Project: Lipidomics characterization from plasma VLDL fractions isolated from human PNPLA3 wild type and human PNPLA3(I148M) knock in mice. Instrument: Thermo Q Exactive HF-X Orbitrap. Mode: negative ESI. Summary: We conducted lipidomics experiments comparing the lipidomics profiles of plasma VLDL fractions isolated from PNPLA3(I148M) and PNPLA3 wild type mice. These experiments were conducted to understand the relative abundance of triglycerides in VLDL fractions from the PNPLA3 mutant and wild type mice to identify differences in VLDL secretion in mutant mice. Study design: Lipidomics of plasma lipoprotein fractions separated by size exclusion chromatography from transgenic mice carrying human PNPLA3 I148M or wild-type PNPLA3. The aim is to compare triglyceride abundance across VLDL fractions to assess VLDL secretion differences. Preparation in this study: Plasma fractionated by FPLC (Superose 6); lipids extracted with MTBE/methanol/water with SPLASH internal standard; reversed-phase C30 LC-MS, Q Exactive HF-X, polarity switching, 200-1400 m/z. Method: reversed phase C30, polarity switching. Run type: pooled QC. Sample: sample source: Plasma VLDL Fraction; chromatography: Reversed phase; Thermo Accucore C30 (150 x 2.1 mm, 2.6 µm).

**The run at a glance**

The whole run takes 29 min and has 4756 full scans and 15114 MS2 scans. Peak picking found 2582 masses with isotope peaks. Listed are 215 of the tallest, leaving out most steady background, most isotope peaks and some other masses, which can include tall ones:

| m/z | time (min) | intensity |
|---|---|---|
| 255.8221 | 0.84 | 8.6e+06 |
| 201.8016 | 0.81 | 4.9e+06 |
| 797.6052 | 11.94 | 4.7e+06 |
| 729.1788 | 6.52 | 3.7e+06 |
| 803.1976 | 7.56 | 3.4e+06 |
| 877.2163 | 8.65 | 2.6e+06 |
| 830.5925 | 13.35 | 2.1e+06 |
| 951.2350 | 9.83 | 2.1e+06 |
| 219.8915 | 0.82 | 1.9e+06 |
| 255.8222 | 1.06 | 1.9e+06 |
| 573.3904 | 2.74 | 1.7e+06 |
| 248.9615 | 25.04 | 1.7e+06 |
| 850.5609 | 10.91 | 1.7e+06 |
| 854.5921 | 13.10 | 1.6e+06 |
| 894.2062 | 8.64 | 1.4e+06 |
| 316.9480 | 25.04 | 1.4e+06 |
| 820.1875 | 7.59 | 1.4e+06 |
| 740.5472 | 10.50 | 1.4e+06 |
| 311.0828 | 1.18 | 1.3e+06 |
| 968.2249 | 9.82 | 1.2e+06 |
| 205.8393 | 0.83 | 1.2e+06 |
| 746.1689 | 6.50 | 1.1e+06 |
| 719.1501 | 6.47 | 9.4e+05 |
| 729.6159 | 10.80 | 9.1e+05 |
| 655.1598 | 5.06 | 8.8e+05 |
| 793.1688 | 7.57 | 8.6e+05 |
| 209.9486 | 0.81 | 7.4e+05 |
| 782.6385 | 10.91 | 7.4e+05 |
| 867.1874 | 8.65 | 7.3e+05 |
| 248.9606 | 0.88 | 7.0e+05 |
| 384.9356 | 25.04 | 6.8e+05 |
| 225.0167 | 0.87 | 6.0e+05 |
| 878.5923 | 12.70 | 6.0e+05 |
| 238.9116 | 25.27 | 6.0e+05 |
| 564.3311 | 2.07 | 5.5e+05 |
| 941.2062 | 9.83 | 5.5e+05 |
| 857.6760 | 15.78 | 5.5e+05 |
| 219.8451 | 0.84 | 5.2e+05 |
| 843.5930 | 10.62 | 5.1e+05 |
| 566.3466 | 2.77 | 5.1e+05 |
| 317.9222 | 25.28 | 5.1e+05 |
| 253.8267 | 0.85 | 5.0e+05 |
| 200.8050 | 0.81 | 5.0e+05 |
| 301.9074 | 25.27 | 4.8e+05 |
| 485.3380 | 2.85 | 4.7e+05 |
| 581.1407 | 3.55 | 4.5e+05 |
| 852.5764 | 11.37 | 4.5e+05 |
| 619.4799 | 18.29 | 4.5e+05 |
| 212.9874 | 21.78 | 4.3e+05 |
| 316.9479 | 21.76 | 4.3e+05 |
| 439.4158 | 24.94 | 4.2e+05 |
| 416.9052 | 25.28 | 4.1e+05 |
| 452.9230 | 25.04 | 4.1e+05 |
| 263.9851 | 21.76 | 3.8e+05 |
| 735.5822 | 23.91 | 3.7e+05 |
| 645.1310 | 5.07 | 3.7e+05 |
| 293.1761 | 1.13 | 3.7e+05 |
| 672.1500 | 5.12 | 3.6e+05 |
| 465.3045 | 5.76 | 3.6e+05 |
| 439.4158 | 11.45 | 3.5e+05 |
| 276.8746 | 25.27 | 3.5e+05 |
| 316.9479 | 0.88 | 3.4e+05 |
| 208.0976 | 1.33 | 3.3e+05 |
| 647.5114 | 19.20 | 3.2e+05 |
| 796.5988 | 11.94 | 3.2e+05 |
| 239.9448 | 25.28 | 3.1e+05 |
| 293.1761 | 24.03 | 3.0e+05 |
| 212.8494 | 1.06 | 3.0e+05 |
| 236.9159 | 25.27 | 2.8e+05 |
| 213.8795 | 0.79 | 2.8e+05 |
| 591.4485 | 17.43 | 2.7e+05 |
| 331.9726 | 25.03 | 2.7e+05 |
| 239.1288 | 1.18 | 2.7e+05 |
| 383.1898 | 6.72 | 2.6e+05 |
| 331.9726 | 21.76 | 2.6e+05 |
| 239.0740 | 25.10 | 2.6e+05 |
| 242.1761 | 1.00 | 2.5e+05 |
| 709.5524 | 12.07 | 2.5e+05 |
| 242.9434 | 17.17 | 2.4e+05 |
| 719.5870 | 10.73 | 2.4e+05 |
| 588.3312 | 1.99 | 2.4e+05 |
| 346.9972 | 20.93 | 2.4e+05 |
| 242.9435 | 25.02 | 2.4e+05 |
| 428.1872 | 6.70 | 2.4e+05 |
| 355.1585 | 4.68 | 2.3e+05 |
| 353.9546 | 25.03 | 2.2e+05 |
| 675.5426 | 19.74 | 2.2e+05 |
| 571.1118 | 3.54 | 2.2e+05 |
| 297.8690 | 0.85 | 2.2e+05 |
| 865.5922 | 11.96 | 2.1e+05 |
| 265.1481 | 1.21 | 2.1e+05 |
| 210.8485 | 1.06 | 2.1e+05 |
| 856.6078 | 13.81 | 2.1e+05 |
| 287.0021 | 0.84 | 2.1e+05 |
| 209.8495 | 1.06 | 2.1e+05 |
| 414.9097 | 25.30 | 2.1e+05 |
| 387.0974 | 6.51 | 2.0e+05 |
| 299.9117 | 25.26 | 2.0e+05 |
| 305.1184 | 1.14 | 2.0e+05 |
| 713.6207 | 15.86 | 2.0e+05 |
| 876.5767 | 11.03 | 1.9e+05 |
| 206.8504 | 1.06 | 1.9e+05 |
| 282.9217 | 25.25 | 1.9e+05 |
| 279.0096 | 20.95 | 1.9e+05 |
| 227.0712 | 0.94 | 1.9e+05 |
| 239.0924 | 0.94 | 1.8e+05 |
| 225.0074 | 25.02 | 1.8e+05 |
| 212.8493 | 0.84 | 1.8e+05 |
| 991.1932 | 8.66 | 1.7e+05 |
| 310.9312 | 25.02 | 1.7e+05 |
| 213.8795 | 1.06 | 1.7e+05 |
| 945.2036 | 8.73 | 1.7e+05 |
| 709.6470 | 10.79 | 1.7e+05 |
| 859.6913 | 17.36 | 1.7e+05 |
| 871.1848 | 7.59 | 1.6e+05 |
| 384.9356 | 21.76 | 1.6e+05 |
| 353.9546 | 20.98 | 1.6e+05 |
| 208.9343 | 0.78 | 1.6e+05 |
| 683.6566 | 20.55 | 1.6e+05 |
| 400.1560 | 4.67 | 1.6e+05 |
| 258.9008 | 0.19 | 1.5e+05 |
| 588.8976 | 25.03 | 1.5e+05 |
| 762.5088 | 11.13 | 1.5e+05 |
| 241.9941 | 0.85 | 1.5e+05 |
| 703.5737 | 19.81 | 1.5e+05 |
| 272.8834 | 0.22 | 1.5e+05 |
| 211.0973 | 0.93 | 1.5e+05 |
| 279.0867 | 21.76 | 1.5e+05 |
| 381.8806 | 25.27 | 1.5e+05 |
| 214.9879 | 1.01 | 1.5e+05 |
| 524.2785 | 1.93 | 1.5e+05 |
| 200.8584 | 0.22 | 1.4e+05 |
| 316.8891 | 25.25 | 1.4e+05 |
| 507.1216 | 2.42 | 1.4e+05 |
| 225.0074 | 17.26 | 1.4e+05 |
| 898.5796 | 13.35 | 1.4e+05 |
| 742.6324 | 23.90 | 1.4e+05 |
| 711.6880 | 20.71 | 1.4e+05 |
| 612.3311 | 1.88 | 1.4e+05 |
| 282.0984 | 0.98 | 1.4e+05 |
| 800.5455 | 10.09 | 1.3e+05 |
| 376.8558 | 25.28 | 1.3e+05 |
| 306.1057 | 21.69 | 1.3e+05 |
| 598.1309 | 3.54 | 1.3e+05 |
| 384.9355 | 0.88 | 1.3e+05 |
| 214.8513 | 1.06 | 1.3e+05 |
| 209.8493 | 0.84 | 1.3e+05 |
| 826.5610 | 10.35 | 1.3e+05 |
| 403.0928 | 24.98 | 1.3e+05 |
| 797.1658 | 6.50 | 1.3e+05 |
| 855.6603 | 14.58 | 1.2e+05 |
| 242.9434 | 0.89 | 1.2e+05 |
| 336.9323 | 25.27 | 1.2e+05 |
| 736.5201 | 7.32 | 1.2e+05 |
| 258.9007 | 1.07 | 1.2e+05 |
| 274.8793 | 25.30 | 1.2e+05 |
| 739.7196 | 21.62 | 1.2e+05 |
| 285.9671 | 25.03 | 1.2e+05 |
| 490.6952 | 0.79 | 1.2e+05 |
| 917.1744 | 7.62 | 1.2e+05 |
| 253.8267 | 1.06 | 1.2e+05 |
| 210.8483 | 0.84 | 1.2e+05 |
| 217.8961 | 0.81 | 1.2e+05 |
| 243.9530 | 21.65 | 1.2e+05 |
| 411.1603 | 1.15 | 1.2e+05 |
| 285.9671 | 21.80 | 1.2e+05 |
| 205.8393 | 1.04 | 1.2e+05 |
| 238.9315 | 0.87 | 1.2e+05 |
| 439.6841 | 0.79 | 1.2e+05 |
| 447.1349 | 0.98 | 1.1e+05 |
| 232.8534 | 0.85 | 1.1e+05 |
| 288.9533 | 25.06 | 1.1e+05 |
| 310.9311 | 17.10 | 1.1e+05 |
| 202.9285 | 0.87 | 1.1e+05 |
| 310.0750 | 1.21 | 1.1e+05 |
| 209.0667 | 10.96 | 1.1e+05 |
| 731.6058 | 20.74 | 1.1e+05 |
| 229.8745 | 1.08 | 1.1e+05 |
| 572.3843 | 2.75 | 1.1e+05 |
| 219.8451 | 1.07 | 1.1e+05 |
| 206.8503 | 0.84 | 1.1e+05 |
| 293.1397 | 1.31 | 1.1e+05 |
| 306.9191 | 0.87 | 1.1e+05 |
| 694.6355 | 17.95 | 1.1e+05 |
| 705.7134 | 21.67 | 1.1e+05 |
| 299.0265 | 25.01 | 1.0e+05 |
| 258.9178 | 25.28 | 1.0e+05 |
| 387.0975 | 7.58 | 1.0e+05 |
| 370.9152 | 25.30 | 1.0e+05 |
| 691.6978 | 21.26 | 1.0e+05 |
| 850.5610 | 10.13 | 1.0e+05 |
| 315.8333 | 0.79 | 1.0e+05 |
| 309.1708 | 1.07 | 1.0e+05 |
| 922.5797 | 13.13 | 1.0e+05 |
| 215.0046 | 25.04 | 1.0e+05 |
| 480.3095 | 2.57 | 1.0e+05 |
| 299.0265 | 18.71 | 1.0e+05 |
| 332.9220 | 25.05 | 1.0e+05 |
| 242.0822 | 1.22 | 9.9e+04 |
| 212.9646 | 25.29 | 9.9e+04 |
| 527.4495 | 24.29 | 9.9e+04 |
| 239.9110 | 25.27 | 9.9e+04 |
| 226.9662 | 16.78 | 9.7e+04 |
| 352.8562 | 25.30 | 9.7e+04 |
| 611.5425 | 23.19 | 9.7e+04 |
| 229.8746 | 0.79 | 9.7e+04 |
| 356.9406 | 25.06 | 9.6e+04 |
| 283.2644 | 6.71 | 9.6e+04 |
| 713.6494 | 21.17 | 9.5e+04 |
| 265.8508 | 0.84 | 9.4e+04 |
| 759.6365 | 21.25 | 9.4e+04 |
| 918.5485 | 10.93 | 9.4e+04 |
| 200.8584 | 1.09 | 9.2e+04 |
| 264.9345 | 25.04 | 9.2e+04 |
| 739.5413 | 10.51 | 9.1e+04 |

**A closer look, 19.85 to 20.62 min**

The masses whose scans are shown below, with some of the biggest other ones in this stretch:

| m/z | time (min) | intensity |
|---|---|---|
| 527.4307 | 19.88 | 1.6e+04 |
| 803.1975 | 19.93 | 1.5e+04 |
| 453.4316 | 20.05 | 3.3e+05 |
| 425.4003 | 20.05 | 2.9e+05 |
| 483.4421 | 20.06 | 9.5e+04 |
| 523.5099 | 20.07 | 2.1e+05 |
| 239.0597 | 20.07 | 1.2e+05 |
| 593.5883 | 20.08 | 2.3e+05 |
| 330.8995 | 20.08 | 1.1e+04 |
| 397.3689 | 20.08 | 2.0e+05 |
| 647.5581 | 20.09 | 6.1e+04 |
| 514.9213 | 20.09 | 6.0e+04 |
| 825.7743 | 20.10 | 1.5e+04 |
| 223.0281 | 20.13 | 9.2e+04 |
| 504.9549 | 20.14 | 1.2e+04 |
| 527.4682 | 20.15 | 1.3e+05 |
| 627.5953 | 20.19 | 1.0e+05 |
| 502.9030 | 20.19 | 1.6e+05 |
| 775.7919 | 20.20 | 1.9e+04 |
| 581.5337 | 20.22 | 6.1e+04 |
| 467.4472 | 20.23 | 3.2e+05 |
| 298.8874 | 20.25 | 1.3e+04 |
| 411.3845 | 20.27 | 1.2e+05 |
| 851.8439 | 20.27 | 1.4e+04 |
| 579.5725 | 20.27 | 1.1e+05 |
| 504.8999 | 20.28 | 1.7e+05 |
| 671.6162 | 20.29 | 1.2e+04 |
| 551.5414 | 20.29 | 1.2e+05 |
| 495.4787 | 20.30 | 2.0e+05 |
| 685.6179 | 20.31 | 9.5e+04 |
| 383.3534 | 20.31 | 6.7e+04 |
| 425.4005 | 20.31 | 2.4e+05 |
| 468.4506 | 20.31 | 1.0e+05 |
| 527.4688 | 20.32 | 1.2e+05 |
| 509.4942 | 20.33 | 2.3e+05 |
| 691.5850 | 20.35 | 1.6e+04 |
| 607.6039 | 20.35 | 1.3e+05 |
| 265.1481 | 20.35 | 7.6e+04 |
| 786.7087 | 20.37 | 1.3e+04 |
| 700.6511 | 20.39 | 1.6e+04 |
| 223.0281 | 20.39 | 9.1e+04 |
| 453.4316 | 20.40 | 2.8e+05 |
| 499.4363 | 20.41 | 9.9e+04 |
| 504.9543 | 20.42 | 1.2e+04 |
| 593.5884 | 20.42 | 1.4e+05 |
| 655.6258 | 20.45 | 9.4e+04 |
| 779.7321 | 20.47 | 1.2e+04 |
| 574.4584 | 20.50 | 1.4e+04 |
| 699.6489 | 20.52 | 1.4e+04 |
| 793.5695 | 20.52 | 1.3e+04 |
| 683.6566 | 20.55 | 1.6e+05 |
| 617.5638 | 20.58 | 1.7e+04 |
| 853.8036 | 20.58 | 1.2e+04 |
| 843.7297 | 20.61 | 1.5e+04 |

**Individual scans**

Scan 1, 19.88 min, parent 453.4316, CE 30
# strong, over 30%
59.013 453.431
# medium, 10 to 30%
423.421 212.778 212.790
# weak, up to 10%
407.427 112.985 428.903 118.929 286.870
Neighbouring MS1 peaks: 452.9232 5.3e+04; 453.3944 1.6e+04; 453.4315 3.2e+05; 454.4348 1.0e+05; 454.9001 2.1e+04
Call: Ion formula C29H57O3-; adduct and structure open.

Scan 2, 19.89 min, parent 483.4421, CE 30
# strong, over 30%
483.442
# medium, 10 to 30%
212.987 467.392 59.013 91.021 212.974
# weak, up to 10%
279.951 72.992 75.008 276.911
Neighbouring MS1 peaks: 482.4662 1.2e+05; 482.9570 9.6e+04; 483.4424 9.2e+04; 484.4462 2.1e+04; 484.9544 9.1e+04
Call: Best ion formula, uncertain: C30H59O4-. A better scan would help confirm this. The spectrum may be mixed.

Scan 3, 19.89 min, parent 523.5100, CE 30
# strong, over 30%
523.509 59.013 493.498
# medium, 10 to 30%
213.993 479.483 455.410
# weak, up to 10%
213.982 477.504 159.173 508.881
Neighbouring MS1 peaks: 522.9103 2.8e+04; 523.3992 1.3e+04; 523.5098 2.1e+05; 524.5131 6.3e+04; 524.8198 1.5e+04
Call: Ion formula C34H67O3-; adduct and structure open.
Assigned peaks:
  59.013: C2H3O2-
  477.504: C33H65O- loss of CH2O2
  479.483: C32H63O2- loss of C2H4O
  493.498: C33H65O2- loss of CH2O
  523.509: C34H67O3- precursor

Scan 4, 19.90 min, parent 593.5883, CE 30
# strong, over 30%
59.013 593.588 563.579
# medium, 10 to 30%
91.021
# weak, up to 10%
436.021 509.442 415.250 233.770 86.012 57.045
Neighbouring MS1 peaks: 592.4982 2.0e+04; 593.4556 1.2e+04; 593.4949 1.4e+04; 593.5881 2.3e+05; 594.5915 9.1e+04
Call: Best ion formula, uncertain: C39H77O3-.

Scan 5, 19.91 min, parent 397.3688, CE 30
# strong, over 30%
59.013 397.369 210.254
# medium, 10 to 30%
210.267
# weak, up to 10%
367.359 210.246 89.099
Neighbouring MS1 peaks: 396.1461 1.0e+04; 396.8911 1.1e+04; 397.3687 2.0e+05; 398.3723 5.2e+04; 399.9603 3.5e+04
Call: Ion formula C25H49O3-; adduct and structure open.

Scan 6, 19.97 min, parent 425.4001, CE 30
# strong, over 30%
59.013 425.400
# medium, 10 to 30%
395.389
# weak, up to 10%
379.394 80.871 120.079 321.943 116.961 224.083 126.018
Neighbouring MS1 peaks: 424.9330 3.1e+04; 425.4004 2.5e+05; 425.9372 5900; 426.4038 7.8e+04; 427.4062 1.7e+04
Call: Ion formula C27H53O3-; adduct and structure open.

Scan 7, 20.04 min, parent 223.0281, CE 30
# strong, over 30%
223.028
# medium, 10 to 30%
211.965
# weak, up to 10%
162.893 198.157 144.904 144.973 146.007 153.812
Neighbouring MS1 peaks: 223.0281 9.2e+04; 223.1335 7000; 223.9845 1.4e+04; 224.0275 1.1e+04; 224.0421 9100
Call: Reads as inorganic or metal-containing ion.

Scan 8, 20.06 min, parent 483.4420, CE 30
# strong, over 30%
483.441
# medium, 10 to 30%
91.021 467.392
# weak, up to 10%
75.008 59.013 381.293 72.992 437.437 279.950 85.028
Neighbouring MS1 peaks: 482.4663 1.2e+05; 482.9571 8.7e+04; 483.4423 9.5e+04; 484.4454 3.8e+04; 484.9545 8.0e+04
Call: Best ion formula, uncertain: C30H59O4-. The spectrum may be mixed.

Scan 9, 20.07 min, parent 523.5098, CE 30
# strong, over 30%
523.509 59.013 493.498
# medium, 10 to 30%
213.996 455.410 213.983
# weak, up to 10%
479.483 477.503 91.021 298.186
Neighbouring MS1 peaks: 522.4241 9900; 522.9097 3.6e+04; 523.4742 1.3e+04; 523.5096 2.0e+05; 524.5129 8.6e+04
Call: Ion formula C34H67O3-; adduct and structure open.

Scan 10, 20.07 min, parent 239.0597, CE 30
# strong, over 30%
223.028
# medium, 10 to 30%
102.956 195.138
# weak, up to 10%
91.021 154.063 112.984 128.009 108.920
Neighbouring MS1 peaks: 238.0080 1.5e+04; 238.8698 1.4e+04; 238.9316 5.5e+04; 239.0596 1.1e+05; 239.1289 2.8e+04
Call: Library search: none. Tentative formulas, best first: C8H15O6S- 0.24. The spectrum may be mixed.

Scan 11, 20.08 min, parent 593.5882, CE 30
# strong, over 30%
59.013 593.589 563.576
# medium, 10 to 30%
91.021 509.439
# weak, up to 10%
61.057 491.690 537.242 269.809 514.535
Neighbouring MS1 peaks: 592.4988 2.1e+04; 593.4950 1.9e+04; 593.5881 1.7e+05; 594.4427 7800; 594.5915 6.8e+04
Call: Best ion formula, uncertain: C39H77O3-.

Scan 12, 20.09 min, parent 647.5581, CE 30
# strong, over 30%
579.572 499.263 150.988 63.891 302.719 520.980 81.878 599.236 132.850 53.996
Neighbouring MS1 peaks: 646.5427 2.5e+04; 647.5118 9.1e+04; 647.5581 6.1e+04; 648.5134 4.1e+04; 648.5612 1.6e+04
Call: Reads as inorganic or metal-containing ion. The spectrum may be mixed.

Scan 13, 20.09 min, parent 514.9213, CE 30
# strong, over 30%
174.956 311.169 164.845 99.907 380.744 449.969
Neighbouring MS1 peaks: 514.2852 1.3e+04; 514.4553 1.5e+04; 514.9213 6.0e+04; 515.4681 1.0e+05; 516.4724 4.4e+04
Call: Reads as inorganic or metal-containing ion.

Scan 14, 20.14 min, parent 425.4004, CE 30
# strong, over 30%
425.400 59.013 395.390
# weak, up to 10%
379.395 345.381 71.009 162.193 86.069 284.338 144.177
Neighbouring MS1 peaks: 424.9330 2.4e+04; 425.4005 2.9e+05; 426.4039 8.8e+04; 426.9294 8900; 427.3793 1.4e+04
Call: Ion formula C27H53O3-; adduct and structure open. Class: Fatty Acyls.
Assigned peaks:
  59.013: C2H3O2-
  379.395: C26H51O- loss of CH2O2
  425.400: C27H53O3- precursor

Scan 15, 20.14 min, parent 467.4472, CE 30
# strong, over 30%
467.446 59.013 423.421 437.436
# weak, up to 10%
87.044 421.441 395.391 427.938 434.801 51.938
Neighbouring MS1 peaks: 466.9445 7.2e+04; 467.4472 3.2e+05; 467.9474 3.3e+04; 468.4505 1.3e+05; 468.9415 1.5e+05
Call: Ion formula C30H59O3-; adduct and structure open. Class: Fatty Acyls.
Assigned peaks:
  421.441: C29H57O- loss of CH2O2
  423.421: C28H55O2- loss of C2H4O
  437.436: C29H57O2- loss of CH2O
  467.446: C30H59O3- precursor

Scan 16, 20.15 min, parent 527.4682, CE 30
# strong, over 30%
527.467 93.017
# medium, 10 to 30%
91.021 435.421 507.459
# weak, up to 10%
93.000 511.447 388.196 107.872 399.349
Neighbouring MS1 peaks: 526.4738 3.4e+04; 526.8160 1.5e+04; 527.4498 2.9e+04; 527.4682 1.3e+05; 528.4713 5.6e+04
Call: Best ion formula, uncertain: C32H63O5-. This ion alone may not settle the call.

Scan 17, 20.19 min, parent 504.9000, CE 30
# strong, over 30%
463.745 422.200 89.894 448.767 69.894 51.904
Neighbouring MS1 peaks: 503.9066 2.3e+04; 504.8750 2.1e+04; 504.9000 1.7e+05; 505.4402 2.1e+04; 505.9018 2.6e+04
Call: Reads as inorganic or metal-containing ion.

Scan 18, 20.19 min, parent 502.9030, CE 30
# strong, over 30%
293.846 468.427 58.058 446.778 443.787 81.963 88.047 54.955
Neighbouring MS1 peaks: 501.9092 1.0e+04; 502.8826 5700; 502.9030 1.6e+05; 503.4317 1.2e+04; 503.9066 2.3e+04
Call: Reads as inorganic or metal-containing ion.

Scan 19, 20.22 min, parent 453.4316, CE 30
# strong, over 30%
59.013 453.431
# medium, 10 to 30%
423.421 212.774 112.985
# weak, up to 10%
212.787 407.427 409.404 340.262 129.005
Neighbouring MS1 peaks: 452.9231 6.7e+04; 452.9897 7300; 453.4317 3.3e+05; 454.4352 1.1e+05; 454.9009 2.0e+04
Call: Ion formula C29H57O3-; adduct and structure open.

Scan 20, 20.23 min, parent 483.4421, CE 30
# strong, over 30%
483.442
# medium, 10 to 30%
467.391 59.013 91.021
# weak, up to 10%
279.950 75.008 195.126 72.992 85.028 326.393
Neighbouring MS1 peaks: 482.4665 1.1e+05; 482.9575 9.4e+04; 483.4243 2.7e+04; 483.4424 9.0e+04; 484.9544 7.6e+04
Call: Best ion formula, uncertain: C30H59O4-. The spectrum may be mixed.

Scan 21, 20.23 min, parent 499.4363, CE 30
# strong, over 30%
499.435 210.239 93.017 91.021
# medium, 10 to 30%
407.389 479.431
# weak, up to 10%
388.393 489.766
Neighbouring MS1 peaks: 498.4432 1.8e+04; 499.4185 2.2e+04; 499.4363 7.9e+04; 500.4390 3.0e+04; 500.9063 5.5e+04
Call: Ion formula C30H59O5-; adduct and structure open. This ion alone may not settle the call. Some main peaks are unassigned, so the spectrum may be mixed.

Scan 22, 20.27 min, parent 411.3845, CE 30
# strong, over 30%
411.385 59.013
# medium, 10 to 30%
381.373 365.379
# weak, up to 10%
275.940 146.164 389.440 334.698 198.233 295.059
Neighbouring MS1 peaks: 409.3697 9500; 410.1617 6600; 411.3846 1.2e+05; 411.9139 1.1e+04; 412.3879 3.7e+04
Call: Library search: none. Formula: undetermined. Precursor loses CH2O to 381.373, CH2O2 to 365.379.

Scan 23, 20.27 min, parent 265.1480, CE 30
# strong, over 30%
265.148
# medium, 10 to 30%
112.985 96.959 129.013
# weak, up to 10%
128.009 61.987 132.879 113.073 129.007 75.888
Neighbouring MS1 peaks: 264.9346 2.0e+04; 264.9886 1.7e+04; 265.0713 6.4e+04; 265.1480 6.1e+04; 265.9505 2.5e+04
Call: Ion formula C12H25O4S-; adduct and structure open. The spectrum may be mixed.

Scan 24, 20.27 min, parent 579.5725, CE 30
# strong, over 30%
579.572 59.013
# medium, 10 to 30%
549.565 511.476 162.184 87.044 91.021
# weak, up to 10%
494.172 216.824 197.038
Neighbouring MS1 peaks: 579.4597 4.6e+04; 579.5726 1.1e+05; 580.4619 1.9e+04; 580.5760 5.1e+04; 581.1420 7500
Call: Best ion formula, uncertain: C38H75O3-.

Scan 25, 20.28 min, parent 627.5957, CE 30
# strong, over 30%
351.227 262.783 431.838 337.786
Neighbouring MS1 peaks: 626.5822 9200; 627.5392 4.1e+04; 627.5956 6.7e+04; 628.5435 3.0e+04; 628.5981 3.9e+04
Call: Reads as inorganic or metal-containing ion.

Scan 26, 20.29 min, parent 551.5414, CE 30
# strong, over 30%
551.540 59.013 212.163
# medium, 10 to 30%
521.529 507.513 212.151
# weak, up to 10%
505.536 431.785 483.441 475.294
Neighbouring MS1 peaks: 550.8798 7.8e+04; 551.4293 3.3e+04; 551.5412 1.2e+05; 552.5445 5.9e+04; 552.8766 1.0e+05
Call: Best ion formula, uncertain: C36H71O3-.

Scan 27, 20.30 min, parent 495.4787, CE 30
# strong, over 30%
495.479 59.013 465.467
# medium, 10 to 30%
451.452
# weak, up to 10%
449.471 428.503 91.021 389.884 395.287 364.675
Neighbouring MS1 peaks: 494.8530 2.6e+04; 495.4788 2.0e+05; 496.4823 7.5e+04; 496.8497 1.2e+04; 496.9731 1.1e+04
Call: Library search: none. Formula: undetermined. Precursor loses CH2O to 465.467, CH2O2 to 449.471.

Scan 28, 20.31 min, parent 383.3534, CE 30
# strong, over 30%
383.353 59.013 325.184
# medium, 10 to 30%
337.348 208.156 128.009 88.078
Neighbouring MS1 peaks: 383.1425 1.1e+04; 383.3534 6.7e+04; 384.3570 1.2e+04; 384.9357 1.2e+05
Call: Ion formula C24H47O3-; adduct and structure open.

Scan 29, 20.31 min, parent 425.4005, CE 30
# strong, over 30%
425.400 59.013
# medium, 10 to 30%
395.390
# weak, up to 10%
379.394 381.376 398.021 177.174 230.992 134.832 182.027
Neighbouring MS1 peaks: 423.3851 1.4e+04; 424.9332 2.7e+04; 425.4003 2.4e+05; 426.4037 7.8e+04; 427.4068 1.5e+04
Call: Ion formula C27H53O3-; adduct and structure open.

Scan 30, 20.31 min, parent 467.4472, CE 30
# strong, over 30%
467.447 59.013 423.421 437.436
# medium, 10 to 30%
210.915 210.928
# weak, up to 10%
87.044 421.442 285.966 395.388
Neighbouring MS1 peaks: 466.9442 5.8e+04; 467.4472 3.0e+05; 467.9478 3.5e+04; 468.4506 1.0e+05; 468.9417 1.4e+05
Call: Ion formula C30H59O3-; adduct and structure open.

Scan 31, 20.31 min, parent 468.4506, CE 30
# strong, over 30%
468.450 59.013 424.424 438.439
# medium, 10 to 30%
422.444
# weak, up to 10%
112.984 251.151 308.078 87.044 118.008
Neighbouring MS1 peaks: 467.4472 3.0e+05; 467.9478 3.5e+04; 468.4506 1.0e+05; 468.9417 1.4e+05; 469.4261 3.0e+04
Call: Ion formula C30H59O3-; adduct and structure open. What was isolated is the M+1 isotope of that ion. The spectrum may be mixed.

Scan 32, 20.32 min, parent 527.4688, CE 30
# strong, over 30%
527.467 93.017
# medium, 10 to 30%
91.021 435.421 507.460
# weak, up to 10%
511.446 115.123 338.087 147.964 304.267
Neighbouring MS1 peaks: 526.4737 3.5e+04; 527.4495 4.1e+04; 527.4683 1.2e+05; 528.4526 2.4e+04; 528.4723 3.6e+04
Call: Best ion formula, uncertain: C32H63O5-. This ion alone may not settle the call.

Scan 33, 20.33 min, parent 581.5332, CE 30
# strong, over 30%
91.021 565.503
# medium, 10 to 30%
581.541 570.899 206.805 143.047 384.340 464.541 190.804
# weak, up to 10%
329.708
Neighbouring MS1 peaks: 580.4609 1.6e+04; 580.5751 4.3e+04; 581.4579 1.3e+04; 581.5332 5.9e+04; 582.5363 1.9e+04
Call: Reads as inorganic or metal-containing ion.

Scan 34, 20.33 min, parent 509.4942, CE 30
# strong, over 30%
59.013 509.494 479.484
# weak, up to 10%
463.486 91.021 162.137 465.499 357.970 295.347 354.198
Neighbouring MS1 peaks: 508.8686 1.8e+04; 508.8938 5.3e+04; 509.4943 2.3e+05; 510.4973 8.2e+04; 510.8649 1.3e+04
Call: Best ion formula, uncertain: C33H65O3-.
Assigned peaks:
  59.013: C2H3O2-
  463.486: C32H63O- loss of CH2O2
  479.484: C32H63O2- loss of CH2O
  509.494: C33H65O3- precursor

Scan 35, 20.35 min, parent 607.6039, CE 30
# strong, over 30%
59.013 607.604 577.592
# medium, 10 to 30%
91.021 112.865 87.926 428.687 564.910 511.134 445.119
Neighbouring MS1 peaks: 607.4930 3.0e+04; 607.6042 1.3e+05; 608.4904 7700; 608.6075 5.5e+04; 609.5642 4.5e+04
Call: Best ion formula, uncertain: C40H79O3-. A better scan would help confirm this.

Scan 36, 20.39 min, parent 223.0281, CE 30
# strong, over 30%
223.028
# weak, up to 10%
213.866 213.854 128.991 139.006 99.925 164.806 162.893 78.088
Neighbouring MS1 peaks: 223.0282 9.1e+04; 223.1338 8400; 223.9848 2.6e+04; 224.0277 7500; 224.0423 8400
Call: Reads as inorganic or metal-containing ion.

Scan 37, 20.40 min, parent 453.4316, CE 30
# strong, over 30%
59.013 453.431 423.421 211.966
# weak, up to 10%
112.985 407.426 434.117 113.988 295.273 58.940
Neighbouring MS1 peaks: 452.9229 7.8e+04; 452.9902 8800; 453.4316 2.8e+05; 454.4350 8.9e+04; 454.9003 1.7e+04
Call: Ion formula C29H57O3-; adduct and structure open.

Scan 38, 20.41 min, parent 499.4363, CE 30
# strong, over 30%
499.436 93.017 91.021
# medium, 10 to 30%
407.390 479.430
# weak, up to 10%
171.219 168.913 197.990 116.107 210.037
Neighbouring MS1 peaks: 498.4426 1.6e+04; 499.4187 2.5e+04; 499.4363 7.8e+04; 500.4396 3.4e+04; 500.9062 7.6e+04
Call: Best ion formula, uncertain: C30H59O5-. This ion alone may not settle the call.

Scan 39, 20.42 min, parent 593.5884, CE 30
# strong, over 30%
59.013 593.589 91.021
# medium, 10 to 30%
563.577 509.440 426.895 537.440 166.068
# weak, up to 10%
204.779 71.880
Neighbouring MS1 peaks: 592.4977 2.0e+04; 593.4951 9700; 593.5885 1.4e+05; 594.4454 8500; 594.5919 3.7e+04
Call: Best ion formula, uncertain: C39H77O3-.
Assigned peaks:
  59.013: C2H3O2-
  563.577: C38H75O2- loss of CH2O
  593.589: C39H77O3- precursor

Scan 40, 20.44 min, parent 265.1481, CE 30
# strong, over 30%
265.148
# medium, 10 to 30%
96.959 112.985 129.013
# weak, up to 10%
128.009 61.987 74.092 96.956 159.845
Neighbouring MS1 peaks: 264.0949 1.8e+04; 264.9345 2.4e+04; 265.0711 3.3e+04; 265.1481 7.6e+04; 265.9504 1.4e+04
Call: Ion formula C12H25O4S-; adduct and structure open. A better scan would help confirm this.

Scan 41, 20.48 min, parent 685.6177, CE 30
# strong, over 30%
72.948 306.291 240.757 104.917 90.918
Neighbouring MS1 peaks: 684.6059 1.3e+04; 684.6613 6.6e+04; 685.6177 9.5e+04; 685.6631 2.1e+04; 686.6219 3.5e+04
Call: Reads as inorganic or metal-containing ion.

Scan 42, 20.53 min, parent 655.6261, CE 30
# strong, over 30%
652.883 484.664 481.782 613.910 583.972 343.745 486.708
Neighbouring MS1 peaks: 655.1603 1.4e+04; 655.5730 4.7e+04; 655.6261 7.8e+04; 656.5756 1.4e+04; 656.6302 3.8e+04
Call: Reads as inorganic or metal-containing ion.

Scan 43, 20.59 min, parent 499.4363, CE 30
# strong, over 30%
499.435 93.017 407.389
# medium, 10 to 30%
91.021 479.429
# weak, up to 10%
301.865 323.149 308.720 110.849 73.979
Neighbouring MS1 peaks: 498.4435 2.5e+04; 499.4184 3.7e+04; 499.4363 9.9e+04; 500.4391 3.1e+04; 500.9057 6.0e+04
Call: Best ion formula, uncertain: C30H59O5-. This ion alone may not settle the call.

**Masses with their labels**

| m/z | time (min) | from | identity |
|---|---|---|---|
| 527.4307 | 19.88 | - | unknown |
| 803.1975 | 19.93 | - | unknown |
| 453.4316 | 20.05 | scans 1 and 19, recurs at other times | probably C29H57O3- (perhaps background, or a peak's tail) |
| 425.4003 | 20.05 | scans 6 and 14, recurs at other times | probably C27H53O3- (perhaps background, or a peak's tail) |
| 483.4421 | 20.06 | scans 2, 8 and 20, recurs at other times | tentatively C30H59O4- (the spectrum may be mixed) (perhaps background, or a peak's tail) |
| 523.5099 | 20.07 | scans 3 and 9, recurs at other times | C34H67O3- (perhaps background, or a peak's tail) |
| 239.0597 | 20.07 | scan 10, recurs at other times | unknown (perhaps background, or a peak's tail) |
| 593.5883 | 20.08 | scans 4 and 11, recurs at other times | tentatively C39H77O3- (perhaps background, or a peak's tail) |
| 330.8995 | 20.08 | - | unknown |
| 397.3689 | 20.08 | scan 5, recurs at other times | probably C25H49O3- (perhaps background, or a peak's tail) |
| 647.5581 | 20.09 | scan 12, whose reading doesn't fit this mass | unknown |
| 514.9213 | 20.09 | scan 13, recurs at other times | probably an inorganic or metal-containing ion (perhaps background, or a peak's tail) |
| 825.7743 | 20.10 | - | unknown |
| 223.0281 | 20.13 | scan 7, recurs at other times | probably an inorganic or metal-containing ion (perhaps background, or a peak's tail) |
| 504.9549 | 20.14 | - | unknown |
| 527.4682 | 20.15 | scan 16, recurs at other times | tentatively C32H63O5- (perhaps background, or a peak's tail) |
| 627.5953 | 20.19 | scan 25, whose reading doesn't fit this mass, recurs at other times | unknown (perhaps background, or a peak's tail) |
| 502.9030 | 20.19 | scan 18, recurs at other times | probably an inorganic or metal-containing ion (perhaps background, or a peak's tail) |
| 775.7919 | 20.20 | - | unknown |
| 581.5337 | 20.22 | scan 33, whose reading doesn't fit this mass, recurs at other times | unknown (perhaps background, or a peak's tail) |
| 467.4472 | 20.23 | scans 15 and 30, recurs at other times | C30H59O3- (perhaps background, or a peak's tail) |
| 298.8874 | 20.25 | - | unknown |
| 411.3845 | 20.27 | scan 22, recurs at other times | unknown (perhaps background, or a peak's tail) |
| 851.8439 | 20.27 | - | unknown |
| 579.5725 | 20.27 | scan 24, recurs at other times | tentatively C38H75O3- (perhaps background, or a peak's tail) |
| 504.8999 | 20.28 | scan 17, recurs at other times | probably an inorganic or metal-containing ion (perhaps background, or a peak's tail) |
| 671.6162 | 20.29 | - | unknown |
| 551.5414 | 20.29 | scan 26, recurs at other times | tentatively C36H71O3- (perhaps background, or a peak's tail) |
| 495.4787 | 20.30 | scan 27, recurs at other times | unknown (perhaps background, or a peak's tail) |
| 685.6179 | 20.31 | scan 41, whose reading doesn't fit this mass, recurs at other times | unknown (perhaps background, or a peak's tail) |
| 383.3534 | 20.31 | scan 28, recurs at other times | probably C24H47O3- (perhaps background, or a peak's tail) |
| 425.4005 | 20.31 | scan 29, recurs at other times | probably C27H53O3- (perhaps background, or a peak's tail) |
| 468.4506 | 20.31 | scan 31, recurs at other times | perhaps an isotope peak of C30H59O3- (perhaps background, or a peak's tail) |
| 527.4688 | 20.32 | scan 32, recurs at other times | tentatively C32H63O5- (perhaps background, or a peak's tail) |
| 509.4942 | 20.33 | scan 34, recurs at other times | tentatively C33H65O3- (perhaps background, or a peak's tail) |
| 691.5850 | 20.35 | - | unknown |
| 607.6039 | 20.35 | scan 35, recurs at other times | tentatively C40H79O3- (perhaps background, or a peak's tail) |
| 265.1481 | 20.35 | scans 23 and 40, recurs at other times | probably C12H25O4S- (the spectrum may be mixed) (perhaps background, or a peak's tail) |
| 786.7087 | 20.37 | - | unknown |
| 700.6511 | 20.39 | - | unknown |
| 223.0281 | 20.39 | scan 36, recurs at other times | probably an inorganic or metal-containing ion (perhaps background, or a peak's tail) |
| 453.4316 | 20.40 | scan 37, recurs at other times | probably C29H57O3- (perhaps background, or a peak's tail) |
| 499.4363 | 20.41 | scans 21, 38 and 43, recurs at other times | probably C30H59O5- (the spectrum may be mixed) (perhaps background, or a peak's tail) |
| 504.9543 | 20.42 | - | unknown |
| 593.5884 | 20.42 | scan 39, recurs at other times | tentatively C39H77O3- (perhaps background, or a peak's tail) |
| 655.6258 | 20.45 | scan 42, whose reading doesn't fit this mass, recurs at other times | unknown (perhaps background, or a peak's tail) |
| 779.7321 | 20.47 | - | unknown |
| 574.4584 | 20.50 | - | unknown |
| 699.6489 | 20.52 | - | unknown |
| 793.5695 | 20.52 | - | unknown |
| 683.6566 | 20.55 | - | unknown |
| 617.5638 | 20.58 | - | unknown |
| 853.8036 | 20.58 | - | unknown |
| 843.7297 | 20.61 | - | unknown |